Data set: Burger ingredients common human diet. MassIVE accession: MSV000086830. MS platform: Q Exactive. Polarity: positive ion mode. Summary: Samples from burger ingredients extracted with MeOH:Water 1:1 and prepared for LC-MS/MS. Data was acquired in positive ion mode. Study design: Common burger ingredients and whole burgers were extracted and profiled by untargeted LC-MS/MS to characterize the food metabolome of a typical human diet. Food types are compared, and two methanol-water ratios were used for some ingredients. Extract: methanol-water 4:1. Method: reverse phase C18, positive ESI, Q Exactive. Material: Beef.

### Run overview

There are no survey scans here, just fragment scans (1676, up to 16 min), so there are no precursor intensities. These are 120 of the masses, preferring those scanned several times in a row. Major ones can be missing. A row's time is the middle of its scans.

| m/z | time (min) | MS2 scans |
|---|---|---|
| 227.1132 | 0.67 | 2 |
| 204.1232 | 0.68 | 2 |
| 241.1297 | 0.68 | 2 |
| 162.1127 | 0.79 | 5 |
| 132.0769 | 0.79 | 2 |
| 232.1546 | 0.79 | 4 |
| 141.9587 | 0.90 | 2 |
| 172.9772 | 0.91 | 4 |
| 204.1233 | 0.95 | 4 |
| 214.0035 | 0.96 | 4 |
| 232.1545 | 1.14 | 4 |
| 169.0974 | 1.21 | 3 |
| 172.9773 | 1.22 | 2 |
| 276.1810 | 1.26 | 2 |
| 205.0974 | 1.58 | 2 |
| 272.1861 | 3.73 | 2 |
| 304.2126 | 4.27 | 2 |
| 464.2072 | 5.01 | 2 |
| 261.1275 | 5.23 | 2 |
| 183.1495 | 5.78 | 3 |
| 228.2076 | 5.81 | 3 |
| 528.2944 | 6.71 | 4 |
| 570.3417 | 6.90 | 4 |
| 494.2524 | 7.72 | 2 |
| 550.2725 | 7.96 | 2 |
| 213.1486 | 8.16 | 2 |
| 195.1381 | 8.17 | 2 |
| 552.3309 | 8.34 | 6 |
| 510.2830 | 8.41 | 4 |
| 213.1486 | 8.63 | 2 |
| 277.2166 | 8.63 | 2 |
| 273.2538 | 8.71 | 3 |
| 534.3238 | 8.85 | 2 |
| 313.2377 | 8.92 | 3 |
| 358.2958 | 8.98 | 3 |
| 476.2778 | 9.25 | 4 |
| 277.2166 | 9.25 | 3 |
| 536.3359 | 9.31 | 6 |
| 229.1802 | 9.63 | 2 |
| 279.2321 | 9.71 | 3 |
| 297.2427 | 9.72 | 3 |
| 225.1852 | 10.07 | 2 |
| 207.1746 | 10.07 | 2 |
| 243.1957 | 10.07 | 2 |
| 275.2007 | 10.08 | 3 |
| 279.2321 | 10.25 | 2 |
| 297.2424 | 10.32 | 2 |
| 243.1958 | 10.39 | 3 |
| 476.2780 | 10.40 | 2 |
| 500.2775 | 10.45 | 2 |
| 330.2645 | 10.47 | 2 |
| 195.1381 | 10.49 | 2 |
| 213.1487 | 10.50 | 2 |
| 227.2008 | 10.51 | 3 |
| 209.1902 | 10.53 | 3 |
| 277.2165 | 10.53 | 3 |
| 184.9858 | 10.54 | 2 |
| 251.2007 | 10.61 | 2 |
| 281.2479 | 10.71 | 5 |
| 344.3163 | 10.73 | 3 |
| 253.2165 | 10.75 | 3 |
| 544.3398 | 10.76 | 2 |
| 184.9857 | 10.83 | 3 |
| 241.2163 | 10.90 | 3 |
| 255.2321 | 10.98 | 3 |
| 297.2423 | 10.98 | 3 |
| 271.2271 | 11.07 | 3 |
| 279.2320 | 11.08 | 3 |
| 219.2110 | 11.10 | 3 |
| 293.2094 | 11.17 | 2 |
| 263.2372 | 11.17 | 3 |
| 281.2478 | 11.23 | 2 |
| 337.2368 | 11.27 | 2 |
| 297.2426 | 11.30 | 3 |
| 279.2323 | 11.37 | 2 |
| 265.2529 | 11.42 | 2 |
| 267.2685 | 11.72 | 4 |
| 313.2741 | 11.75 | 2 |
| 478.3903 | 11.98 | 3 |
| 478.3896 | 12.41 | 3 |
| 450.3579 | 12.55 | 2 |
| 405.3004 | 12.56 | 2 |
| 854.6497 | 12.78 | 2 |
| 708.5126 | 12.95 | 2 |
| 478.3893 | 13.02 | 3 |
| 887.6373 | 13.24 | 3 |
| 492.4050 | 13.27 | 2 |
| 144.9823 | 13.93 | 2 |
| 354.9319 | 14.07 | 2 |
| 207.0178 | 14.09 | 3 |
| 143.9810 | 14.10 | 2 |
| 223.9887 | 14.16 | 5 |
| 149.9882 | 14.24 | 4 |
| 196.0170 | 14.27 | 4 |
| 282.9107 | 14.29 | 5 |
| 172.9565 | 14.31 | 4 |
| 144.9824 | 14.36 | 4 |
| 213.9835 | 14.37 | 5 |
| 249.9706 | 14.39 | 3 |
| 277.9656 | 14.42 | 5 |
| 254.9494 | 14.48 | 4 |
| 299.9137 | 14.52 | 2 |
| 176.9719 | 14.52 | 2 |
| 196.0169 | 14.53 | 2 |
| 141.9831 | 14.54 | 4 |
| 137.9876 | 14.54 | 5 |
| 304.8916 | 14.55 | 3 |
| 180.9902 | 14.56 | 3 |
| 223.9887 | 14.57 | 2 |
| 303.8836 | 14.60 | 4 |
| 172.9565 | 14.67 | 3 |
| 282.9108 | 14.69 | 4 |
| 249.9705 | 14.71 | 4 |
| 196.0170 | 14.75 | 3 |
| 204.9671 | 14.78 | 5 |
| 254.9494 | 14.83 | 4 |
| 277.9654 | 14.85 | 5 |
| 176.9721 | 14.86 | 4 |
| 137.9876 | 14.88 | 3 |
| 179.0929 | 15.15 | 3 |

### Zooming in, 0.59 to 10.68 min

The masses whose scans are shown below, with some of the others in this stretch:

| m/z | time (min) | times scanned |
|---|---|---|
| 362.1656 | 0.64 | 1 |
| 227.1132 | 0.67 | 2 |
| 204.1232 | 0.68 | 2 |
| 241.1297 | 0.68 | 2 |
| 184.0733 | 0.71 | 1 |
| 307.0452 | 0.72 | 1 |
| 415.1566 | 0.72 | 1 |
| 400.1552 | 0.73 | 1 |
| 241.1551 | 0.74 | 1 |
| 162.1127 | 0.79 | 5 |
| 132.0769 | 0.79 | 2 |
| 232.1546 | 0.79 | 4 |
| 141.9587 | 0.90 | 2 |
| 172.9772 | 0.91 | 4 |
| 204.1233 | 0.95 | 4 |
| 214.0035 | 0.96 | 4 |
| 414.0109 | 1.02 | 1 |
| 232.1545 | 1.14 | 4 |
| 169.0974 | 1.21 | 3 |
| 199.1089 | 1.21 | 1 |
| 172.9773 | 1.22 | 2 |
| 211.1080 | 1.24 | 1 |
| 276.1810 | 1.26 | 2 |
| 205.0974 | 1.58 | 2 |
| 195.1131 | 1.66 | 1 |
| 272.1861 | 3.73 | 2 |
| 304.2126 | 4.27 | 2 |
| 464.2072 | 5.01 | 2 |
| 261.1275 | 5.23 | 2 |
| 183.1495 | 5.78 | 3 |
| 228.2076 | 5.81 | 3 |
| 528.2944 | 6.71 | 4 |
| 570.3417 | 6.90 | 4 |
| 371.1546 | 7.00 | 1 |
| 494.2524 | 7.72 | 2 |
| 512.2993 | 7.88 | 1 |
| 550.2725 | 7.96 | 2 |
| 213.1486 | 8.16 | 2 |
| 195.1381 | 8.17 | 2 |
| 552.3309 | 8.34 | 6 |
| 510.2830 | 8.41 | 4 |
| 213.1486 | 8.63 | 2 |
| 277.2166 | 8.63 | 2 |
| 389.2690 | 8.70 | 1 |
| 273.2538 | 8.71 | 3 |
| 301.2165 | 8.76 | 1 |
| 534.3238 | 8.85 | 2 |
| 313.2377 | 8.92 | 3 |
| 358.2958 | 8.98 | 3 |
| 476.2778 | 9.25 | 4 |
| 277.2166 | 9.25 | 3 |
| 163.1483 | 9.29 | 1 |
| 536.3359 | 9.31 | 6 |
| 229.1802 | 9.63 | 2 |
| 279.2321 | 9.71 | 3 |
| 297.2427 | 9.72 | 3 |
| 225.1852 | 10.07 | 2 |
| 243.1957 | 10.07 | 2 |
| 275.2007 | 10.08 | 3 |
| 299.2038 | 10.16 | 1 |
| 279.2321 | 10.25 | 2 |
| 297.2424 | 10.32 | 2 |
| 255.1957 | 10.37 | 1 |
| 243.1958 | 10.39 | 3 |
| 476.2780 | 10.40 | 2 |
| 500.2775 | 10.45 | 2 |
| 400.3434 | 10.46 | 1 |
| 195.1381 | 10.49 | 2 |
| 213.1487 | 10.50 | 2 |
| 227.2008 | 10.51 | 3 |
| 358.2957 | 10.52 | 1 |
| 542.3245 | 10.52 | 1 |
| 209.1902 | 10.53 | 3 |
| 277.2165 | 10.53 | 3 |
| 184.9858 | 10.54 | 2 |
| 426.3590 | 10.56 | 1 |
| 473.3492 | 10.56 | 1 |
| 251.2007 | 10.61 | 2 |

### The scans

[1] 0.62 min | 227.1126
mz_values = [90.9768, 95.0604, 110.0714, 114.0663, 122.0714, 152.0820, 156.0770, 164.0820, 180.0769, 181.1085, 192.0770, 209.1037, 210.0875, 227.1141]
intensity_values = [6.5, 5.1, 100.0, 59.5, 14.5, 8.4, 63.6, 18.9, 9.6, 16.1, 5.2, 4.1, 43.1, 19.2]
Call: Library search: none. No formula scored well. By mass alone: 156.0770 C6H10N3O2+, 152.0820 C7H10N3O+, 122.0714 C6H8N3+, 114.0663 C4H8N3O+, 110.0714 C5H8N3+, 95.0604 C5H7N2+.

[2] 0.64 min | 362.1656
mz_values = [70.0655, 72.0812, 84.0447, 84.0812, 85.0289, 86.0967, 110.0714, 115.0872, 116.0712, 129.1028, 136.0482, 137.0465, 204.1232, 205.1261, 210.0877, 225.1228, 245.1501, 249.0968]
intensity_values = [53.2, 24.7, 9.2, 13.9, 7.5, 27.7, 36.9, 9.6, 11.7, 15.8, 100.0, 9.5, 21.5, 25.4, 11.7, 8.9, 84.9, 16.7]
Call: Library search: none. No formula scored well. By mass alone: 137.0465 C5H5N4O+, 129.1028 C6H13N2O+, 116.0712 C5H10NO2+, 115.0872 C5H11N2O+, 110.0714 C5H8N3+, 86.0967 C5H12N+, 85.0289 C4H5O2+, 84.0812 C5H10N+, 84.0447 C4H6NO+, 72.0812 C4H10N+, 70.0655 C4H8N+.

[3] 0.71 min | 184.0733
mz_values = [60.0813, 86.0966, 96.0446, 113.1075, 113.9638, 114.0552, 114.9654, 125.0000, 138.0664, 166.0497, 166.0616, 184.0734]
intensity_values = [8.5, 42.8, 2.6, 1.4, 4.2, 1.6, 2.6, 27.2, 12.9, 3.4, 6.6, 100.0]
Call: Tentatively Phosphocholine, C[N+](C)(C)CCOP(=O)([O-])O (C5H15NO4P, [M]+).
Candidates for C5H14NO4P [M]+, with the chance of each:
Phosphocholine, C[N+](C)(C)CCOP(=O)([O-])O, p=0.53
something else, p=0.47
Peak assignments:
60.0813: C3H10N+
86.0966: C5H12N+
96.0446: C5H6NO+
125.0000: C2H6O4P+
184.0734: C5H15NO4P+ precursor

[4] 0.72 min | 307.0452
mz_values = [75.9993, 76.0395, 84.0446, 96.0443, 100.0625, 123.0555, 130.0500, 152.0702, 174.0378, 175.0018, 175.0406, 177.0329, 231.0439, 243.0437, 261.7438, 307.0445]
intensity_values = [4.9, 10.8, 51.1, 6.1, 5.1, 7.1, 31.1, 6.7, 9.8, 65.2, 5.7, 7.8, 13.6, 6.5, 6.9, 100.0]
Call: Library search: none. No formula scored well. Neutral losses: C5H8O4 to 175.0018. By mass alone: 130.0500 C5H8NO3+, 123.0555 C6H7N2O+, 96.0443 C5H6NO+, 84.0446 C4H6NO+, 76.0395 C2H6NO2+.

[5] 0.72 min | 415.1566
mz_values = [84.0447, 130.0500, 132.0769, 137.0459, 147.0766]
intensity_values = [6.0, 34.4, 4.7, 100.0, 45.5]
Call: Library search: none. No formula scored well. By mass alone: 147.0766 C5H11N2O3+, 137.0459 C5H5N4O+, 130.0500 C5H8NO3+, 84.0447 C4H6NO+.

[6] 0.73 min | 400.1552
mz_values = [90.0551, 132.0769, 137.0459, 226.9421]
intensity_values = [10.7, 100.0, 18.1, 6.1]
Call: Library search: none. Formula candidates: C18H22N7O2S+ 0.26. By mass alone: 137.0459 C5H5N4O+, 90.0551 C3H8NO2+.

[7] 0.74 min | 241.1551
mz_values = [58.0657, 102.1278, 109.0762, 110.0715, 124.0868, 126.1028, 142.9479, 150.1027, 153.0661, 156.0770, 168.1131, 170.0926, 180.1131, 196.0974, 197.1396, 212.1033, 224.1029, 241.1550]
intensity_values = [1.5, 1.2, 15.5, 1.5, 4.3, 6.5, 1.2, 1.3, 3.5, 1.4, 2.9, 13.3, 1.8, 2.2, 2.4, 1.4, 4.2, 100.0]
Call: Tentative composition C12H21N2O3+. This spectrum alone may not be enough to confirm it.

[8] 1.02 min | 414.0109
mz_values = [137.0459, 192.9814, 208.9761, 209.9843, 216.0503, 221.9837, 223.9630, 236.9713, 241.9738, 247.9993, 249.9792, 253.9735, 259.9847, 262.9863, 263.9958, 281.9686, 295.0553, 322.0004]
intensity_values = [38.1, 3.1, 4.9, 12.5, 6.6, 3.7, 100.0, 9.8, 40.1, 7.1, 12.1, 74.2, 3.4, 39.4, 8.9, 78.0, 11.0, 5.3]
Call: Likely inorganic or metal-containing ion.

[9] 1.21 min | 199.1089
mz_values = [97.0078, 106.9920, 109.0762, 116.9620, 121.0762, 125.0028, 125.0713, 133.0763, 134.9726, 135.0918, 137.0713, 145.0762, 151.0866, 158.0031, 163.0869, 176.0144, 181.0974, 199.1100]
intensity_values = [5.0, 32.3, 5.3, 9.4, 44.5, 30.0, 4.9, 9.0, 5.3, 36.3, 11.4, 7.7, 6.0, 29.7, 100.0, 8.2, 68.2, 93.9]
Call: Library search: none. No formula scored well. Neutral losses: H2O to 181.0974, 2 H2O to 163.0869, CH2O2 + H2O to 135.0918. By mass alone: 151.0866 C8H11N2O+, 145.0762 C9H9N2+, 137.0713 C7H9N2O+, 135.0918 C8H11N2+, 133.0763 C8H9N2+, 121.0762 C7H9N2+, 109.0762 C6H9N2+.

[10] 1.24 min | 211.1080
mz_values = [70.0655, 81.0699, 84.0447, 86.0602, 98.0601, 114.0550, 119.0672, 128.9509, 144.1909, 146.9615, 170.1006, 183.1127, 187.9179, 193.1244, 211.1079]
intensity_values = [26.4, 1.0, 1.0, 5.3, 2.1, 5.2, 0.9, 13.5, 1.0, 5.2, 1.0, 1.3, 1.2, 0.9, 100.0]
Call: Tentative composition C10H15N2O3+. Possibly formed in the source.
Peak assignments:
70.0655: C4H8N+
86.0602: C4H8NO+
98.0601: C5H8NO+
114.0550: C5H8NO2+
183.1127: C9H15N2O2+
211.1079: C10H15N2O3+ precursor

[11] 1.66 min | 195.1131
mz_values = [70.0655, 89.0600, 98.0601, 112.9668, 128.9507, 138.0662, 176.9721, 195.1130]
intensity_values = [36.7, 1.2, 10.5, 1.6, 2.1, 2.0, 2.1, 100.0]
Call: Tentatively O=C1C2CCCN2C(=O)C2CCCN12 or a related isomer (C10H14N2O2, [M+H]+). Likely class: Carboxylic acids and derivatives.
Peak assignments:
70.0655: C4H8N+
98.0601: C5H8NO+
195.1130: C10H15N2O2+ precursor

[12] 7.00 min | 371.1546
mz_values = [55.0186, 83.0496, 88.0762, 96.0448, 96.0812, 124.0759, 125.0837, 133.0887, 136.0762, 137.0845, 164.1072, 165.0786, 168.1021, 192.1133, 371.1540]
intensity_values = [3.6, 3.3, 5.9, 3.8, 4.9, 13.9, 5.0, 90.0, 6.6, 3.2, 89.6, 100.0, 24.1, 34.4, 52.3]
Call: Tentative composition C19H23N4O2S+.
Peak assignments:
88.0762: C4H10NO+
96.0812: C6H10N+
124.0759: C7H10NO+
136.0762: C8H10NO+
164.1072: C10H14NO+
165.0786: C9H11NO2+•
168.1021: C9H14NO2+
192.1133: C10H14N3O+
371.1540: C19H23N4O2S+ precursor

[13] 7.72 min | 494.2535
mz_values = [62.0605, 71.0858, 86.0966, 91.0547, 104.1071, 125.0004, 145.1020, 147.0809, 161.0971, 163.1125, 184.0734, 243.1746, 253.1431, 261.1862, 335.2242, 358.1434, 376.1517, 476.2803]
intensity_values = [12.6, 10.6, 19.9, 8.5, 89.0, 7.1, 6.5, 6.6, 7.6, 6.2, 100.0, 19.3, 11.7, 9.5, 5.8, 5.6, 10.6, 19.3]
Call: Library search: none. No formula scored well. By mass alone: 104.1071 C5H14NO+, 91.0547 C7H7+, 86.0966 C5H12N+, 71.0858 C5H11+, 62.0605 C2H8NO+.

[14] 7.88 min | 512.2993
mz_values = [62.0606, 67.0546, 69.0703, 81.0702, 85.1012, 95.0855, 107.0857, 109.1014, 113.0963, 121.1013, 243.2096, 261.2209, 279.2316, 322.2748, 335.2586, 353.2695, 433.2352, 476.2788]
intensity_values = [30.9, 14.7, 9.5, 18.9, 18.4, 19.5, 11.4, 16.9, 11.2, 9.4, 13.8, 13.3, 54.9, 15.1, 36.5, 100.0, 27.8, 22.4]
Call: Tentative composition C23H47NO9P+.
Peak assignments:
62.0606: C2H8NO+
67.0546: C5H7+
69.0703: C5H9+
81.0702: C6H9+
85.1012: C6H13+
95.0855: C7H11+
107.0857: C8H11+
109.1014: C8H13+
113.0963: C7H13O+
121.1013: C9H13+
261.2209: C18H29O+
279.2316: C18H31O2+
322.2748: C20H36NO2+
335.2586: C21H35O3+
353.2695: C21H37O4+
433.2352: C21H38O7P+
476.2788: C23H43NO7P+

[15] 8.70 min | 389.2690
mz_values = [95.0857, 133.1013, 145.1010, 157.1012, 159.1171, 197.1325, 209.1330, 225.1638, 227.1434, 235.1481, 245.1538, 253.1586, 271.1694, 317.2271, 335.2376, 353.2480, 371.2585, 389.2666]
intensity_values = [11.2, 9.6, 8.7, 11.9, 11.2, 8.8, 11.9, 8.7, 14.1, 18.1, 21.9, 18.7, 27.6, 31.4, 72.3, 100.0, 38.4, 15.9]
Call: Ion formula C24H37O4+; adduct and structure open.
Peak assignments:
95.0857: C7H11+
133.1013: C10H13+
145.1010: C11H13+
157.1012: C12H13+
159.1171: C12H15+
197.1325: C15H17+
209.1330: C16H17+
225.1638: C17H21+
227.1434: C16H19O+
245.1538: C16H21O2+
271.1694: C18H23O2+
317.2271: C24H29+
335.2376: C24H31O+
353.2480: C24H33O2+
371.2585: C24H35O3+
389.2666: C24H37O4+ precursor

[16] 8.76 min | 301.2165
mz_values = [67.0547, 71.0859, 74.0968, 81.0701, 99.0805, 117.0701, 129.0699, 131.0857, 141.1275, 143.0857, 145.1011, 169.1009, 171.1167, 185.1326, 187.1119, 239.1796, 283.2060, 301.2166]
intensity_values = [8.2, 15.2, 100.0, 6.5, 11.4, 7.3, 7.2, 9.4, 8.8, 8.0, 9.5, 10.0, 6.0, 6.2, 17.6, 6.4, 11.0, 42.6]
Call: Ion formula C20H29O2+; adduct and structure open. Some main peaks are unassigned, so the spectrum may be mixed.

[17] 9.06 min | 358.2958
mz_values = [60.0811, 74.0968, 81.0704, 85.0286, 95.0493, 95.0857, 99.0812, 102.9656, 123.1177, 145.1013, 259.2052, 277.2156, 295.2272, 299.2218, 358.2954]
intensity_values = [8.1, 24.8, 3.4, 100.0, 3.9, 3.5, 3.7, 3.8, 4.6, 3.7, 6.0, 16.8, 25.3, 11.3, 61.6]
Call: acylcarnitine; CAR 13:0; C20H39NO4; [M+H]+. The spectrum gives chain length, not branching or attachment site.
Peak assignments:
60.0811: C3H10N+
74.0968: C4H12N+
85.0286: C4H5O2+
123.1177: C9H15+
259.2052: C18H27O+
277.2156: C18H29O2+
295.2272: C18H31O3+
299.2218: C17H31O4+
358.2954: C20H40NO4+ precursor

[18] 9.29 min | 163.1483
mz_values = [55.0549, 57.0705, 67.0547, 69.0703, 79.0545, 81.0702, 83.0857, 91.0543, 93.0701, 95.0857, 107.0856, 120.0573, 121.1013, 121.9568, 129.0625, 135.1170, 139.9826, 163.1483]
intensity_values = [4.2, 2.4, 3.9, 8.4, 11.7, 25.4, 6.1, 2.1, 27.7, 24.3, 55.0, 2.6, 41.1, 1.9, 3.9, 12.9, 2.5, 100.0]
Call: Ion formula C12H19+; adduct and structure open.
Peak assignments:
55.0549: C4H7+
57.0705: C4H9+
67.0547: C5H7+
69.0703: C5H9+
79.0545: C6H7+
81.0702: C6H9+
83.0857: C6H11+
93.0701: C7H9+
95.0857: C7H11+
107.0856: C8H11+
121.1013: C9H13+
135.1170: C10H15+
163.1483: C12H19+ precursor

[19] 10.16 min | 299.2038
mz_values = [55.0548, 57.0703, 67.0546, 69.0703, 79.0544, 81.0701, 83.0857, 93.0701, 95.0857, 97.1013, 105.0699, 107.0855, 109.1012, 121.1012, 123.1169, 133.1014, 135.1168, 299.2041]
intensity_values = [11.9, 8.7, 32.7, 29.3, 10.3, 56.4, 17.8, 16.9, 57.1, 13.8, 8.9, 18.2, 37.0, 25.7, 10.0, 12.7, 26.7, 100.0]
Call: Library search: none. Formula candidates: C17H31O2S+ 0.30. By mass alone: 135.1168 C10H15+, 123.1169 C9H15+, 121.1012 C9H13+, 109.1012 C8H13+, 107.0855 C8H11+, 97.1013 C7H13+, 95.0857 C7H11+, 93.0701 C7H9+, 83.0857 C6H11+, 81.0701 C6H9+, 79.0544 C6H7+, 69.0703 C5H9+, 67.0546 C5H7+, 57.0703 C4H9+, 55.0548 C4H7+.

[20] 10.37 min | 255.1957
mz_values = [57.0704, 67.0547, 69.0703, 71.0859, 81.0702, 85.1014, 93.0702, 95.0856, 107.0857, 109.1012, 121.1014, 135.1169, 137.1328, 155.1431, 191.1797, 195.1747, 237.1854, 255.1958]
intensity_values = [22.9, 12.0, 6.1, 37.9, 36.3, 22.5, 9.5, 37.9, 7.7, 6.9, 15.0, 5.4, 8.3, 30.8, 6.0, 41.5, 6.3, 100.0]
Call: Ion formula C15H27O3+; adduct and structure open.
Candidates for C15H28O4 [M+H-H2O]+, with the chance of each:
CCCCCCCCCC(=O)CCC(O)CC(=O)O (in silico), p=0.12
5-[(1S)-1,5-dihydroxyundecyl]oxolan-2-one, CCCCCCC(O)CCCC(O)C1CCC(=O)O1, p=0.03
something else, p=0.85
Peak assignments:
57.0704: C4H9+
67.0547: C5H7+
69.0703: C5H9+
71.0859: C5H11+
81.0702: C6H9+
85.1014: C6H13+
93.0702: C7H9+
95.0856: C7H11+
107.0857: C8H11+
109.1012: C8H13+
121.1014: C9H13+
135.1169: C10H15+
137.1328: C10H17+
155.1431: C10H19O+
191.1797: C14H23+
195.1747: C13H23O+
237.1854: C15H25O2+
255.1958: C15H27O3+ precursor

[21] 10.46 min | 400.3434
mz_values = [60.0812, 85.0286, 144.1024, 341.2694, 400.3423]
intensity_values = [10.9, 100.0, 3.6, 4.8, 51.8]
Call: Ion formula C23H46NO4+; adduct and structure open. Likely class: Fatty Acyls.
Peak assignments:
60.0812: C3H10N+
85.0286: C4H5O2+
341.2694: C20H37O4+
400.3423: C23H46NO4+ precursor

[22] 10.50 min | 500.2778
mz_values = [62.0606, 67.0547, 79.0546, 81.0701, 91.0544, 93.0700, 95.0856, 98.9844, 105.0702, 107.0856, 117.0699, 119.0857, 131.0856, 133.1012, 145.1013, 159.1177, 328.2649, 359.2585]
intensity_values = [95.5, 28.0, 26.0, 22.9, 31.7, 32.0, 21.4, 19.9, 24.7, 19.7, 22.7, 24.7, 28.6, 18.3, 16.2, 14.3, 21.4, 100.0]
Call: LPE 20:5, C25H42NO7P, [M+H]+; lysophosphatidylethanolamine by its class-specific fragments.
Peak assignments:
62.0606: C2H8NO+
67.0547: C5H7+
79.0546: C6H7+
81.0701: C6H9+
91.0544: C7H7+
93.0700: C7H9+
95.0856: C7H11+
98.9844: H4O4P+
105.0702: C8H9+
107.0856: C8H11+
117.0699: C9H9+
119.0857: C9H11+
131.0856: C10H11+
133.1012: C10H13+
145.1013: C11H13+
159.1177: C12H15+
328.2649: C22H34NO+
359.2585: C23H35O3+

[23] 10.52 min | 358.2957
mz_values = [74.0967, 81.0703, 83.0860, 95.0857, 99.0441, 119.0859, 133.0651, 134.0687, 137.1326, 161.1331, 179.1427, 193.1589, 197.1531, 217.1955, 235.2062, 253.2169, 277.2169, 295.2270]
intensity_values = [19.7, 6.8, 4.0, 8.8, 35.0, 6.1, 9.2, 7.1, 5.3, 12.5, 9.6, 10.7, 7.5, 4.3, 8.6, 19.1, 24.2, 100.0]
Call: Tentative composition C20H40NO4+.
Peak assignments:
81.0703: C6H9+
83.0860: C6H11+
95.0857: C7H11+
99.0441: C5H7O2+
119.0859: C9H11+
133.0651: C9H9O+
137.1326: C10H17+
161.1331: C12H17+
179.1427: C12H19O+
193.1589: C13H21O+
197.1531: C12H21O2+
253.2169: C16H29O2+
277.2169: C18H29O2+
295.2270: C18H31O3+

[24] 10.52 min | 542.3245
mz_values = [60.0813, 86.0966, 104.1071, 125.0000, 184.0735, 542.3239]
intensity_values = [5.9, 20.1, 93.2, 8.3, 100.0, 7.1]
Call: Lipid: LPC 20:5 (C28H48NO7P, [M+H]+).
Peak assignments:
60.0813: C3H10N+
86.0966: C5H12N+
104.1071: C5H14NO+
125.0000: C2H6O4P+
184.0735: C5H15NO4P+
542.3239: C28H49NO7P+ precursor

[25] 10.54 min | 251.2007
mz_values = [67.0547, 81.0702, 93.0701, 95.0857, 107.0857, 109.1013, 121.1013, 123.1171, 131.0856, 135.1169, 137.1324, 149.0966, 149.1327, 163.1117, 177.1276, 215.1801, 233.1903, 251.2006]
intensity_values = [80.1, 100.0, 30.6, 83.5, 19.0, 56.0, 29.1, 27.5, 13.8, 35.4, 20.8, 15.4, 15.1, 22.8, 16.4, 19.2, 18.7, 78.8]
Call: Ion formula C16H27O2+; adduct and structure open. Likely class: Fatty Acyls.
Peak assignments:
67.0547: C5H7+
81.0702: C6H9+
93.0701: C7H9+
95.0857: C7H11+
107.0857: C8H11+
109.1013: C8H13+
121.1013: C9H13+
123.1171: C9H15+
131.0856: C10H11+
135.1169: C10H15+
137.1324: C10H17+
149.0966: C10H13O+
149.1327: C11H17+
163.1117: C11H15O+
177.1276: C12H17O+
215.1801: C16H23+
233.1903: C16H25O+
251.2006: C16H27O2+ precursor

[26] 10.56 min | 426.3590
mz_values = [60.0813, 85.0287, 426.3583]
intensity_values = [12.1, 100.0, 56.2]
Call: Tentative composition C25H48NO4+. Likely class: Fatty Acyls.
Peak assignments:
60.0813: C3H10N+
85.0287: C4H5O2+
426.3583: C25H48NO4+ precursor

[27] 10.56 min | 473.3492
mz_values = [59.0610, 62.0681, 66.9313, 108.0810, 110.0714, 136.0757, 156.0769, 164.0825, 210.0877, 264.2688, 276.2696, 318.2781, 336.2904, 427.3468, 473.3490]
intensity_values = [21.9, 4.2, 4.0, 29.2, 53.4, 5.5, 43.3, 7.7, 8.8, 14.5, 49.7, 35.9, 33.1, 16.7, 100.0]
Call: Ion formula C27H45N4O3+; adduct and structure open.
Peak assignments:
59.0610: C2H7N2+
108.0810: C7H10N+
110.0714: C5H8N3+
136.0757: C8H10NO+
156.0769: C6H10N3O2+
164.0825: C8H10N3O+
210.0877: C9H12N3O3+
264.2688: C18H34N+
276.2696: C19H34N+
318.2781: C19H34N4+•
336.2904: C21H38NO2+
473.3490: C27H45N4O3+ precursor

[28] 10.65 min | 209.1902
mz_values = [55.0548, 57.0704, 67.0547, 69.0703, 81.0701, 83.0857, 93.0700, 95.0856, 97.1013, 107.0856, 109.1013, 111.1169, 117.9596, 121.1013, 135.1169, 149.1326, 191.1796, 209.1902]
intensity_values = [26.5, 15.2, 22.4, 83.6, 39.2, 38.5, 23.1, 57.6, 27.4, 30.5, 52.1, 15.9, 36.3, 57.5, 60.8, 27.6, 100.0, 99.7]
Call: Ion formula C14H25O+; adduct and structure open. Likely class: Fatty Acyls.
Peak assignments:
55.0548: C4H7+
57.0704: C4H9+
67.0547: C5H7+
69.0703: C5H9+
81.0701: C6H9+
83.0857: C6H11+
93.0700: C7H9+
95.0856: C7H11+
97.1013: C7H13+
107.0856: C8H11+
109.1013: C8H13+
111.1169: C8H15+
121.1013: C9H13+
135.1169: C10H15+
149.1326: C11H17+
191.1796: C14H23+
209.1902: C14H25O+ precursor

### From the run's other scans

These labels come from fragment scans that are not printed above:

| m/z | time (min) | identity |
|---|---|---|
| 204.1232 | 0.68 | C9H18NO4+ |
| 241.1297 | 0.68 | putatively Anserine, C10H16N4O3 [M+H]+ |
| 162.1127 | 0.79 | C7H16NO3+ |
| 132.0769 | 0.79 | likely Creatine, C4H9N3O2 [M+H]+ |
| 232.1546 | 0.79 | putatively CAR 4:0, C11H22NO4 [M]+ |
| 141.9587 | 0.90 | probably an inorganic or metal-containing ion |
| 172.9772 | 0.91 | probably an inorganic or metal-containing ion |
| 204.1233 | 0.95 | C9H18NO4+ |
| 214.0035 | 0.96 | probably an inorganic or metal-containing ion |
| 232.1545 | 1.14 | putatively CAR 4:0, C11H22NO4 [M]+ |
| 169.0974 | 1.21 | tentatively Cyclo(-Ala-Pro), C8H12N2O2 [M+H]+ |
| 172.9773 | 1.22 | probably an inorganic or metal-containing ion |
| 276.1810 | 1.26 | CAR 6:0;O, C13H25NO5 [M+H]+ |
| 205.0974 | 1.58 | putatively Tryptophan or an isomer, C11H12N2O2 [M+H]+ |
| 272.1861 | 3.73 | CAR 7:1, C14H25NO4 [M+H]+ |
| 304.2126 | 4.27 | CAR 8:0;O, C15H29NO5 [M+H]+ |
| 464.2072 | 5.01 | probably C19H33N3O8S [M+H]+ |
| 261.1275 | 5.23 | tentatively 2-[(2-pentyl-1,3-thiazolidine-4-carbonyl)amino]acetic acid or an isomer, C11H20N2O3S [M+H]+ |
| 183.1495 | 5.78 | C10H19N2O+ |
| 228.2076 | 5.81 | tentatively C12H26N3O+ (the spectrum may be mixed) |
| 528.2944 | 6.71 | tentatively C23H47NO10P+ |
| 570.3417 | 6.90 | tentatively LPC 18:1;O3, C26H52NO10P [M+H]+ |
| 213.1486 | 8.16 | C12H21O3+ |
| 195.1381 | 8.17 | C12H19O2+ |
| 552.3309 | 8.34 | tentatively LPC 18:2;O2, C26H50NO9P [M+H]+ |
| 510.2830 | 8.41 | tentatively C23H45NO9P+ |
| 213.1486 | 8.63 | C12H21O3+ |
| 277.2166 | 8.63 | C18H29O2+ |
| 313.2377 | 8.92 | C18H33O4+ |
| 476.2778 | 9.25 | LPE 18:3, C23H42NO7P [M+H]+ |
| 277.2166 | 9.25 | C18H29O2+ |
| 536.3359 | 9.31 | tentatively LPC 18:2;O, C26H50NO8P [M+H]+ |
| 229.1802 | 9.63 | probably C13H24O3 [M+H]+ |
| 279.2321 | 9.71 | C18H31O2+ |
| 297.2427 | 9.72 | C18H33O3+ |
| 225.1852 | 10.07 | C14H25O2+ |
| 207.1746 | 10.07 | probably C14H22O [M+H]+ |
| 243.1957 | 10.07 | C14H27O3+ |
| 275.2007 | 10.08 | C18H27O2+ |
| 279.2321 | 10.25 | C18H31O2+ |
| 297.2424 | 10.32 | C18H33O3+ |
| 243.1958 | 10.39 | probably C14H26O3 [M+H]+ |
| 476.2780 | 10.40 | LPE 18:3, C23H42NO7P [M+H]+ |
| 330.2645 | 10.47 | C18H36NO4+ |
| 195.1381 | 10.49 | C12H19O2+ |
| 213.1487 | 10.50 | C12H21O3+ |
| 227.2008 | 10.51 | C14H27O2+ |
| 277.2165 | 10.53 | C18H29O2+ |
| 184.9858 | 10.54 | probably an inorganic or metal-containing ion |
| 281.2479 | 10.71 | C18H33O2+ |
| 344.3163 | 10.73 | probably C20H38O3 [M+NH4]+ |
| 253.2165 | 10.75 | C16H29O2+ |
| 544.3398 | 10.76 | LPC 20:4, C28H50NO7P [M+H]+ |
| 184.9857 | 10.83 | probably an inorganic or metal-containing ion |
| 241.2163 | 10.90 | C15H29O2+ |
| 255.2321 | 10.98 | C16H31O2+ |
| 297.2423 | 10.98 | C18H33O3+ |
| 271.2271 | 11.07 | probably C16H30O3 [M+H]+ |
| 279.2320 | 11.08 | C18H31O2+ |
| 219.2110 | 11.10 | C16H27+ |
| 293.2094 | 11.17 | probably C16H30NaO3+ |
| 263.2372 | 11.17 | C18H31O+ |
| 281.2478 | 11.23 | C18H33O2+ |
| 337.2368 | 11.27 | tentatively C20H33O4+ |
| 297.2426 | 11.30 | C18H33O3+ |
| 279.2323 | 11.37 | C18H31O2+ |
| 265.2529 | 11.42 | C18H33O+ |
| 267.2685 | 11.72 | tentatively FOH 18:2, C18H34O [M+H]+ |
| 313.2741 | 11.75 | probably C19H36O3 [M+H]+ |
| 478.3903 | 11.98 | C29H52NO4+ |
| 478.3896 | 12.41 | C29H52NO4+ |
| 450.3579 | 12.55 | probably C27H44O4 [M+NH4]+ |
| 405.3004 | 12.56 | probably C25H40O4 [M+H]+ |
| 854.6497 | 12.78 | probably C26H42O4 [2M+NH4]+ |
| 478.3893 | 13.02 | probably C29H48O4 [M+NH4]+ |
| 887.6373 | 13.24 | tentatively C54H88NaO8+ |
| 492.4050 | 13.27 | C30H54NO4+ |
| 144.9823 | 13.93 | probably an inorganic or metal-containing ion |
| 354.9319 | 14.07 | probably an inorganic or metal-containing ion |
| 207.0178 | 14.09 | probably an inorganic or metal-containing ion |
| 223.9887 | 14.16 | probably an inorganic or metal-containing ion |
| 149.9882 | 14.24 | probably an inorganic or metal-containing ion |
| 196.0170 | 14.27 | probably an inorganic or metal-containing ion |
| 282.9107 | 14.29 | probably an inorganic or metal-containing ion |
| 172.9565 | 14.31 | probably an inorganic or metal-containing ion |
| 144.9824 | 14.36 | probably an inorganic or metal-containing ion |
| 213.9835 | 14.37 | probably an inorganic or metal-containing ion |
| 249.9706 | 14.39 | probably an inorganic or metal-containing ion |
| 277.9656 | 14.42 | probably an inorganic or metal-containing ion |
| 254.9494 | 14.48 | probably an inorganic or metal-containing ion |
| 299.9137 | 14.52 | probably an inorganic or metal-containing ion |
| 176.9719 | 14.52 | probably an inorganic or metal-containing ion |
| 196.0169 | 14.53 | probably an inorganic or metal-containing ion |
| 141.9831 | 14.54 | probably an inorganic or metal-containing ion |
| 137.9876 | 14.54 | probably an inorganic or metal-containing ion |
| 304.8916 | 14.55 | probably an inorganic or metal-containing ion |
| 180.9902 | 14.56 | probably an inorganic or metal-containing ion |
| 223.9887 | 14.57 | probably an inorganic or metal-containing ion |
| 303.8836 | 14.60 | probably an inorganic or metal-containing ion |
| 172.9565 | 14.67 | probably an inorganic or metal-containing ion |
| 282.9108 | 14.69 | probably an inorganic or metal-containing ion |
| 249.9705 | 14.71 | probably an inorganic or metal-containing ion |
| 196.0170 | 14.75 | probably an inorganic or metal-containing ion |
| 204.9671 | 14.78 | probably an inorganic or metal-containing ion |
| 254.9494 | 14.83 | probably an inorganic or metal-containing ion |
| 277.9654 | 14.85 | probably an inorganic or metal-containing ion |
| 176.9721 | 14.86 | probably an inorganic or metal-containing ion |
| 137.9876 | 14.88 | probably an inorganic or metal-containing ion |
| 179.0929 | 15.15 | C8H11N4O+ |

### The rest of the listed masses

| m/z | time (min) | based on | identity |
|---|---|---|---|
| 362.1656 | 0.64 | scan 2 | unknown |
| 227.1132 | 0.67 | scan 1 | unknown |
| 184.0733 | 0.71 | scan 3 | tentatively Phosphocholine, C5H15NO4P [M]+ |
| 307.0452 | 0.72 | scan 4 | unknown |
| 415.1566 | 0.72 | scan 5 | unknown |
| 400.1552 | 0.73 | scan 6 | unknown |
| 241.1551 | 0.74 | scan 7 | tentatively C12H21N2O3+ |
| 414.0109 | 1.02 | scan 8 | probably an inorganic or metal-containing ion |
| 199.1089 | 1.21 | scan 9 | unknown |
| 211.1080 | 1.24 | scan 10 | tentatively C10H15N2O3+ |
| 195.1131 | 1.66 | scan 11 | tentatively O=C1C2CCCN2C(=O)C2CCCN12 or an isomer, C10H14N2O2 [M+H]+ |
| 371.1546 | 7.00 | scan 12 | tentatively C19H23N4O2S+ |
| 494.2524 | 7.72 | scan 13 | unknown |
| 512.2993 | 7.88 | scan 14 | tentatively C23H47NO9P+ |
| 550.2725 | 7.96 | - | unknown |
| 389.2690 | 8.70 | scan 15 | C24H37O4+ |
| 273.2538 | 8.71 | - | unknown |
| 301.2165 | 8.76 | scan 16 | probably C20H29O2+ (the spectrum may be mixed) |
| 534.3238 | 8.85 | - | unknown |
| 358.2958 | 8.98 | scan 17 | CAR 13:0, C20H39NO4 [M+H]+ |
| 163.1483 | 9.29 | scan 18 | C12H19+ |
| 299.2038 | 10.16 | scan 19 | unknown |
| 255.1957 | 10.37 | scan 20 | C15H27O3+ |
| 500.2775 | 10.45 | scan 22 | LPE 20:5, C25H42NO7P [M+H]+ |
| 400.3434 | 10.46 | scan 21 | C23H46NO4+ |
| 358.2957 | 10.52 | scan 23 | tentatively C20H40NO4+ |
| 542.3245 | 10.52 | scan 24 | LPC 20:5, C28H48NO7P [M+H]+ |
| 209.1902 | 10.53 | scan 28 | C14H25O+ |
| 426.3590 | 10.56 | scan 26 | tentatively C25H48NO4+ |
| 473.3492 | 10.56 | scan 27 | C27H45N4O3+ |
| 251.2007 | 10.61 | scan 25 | C16H27O2+ |
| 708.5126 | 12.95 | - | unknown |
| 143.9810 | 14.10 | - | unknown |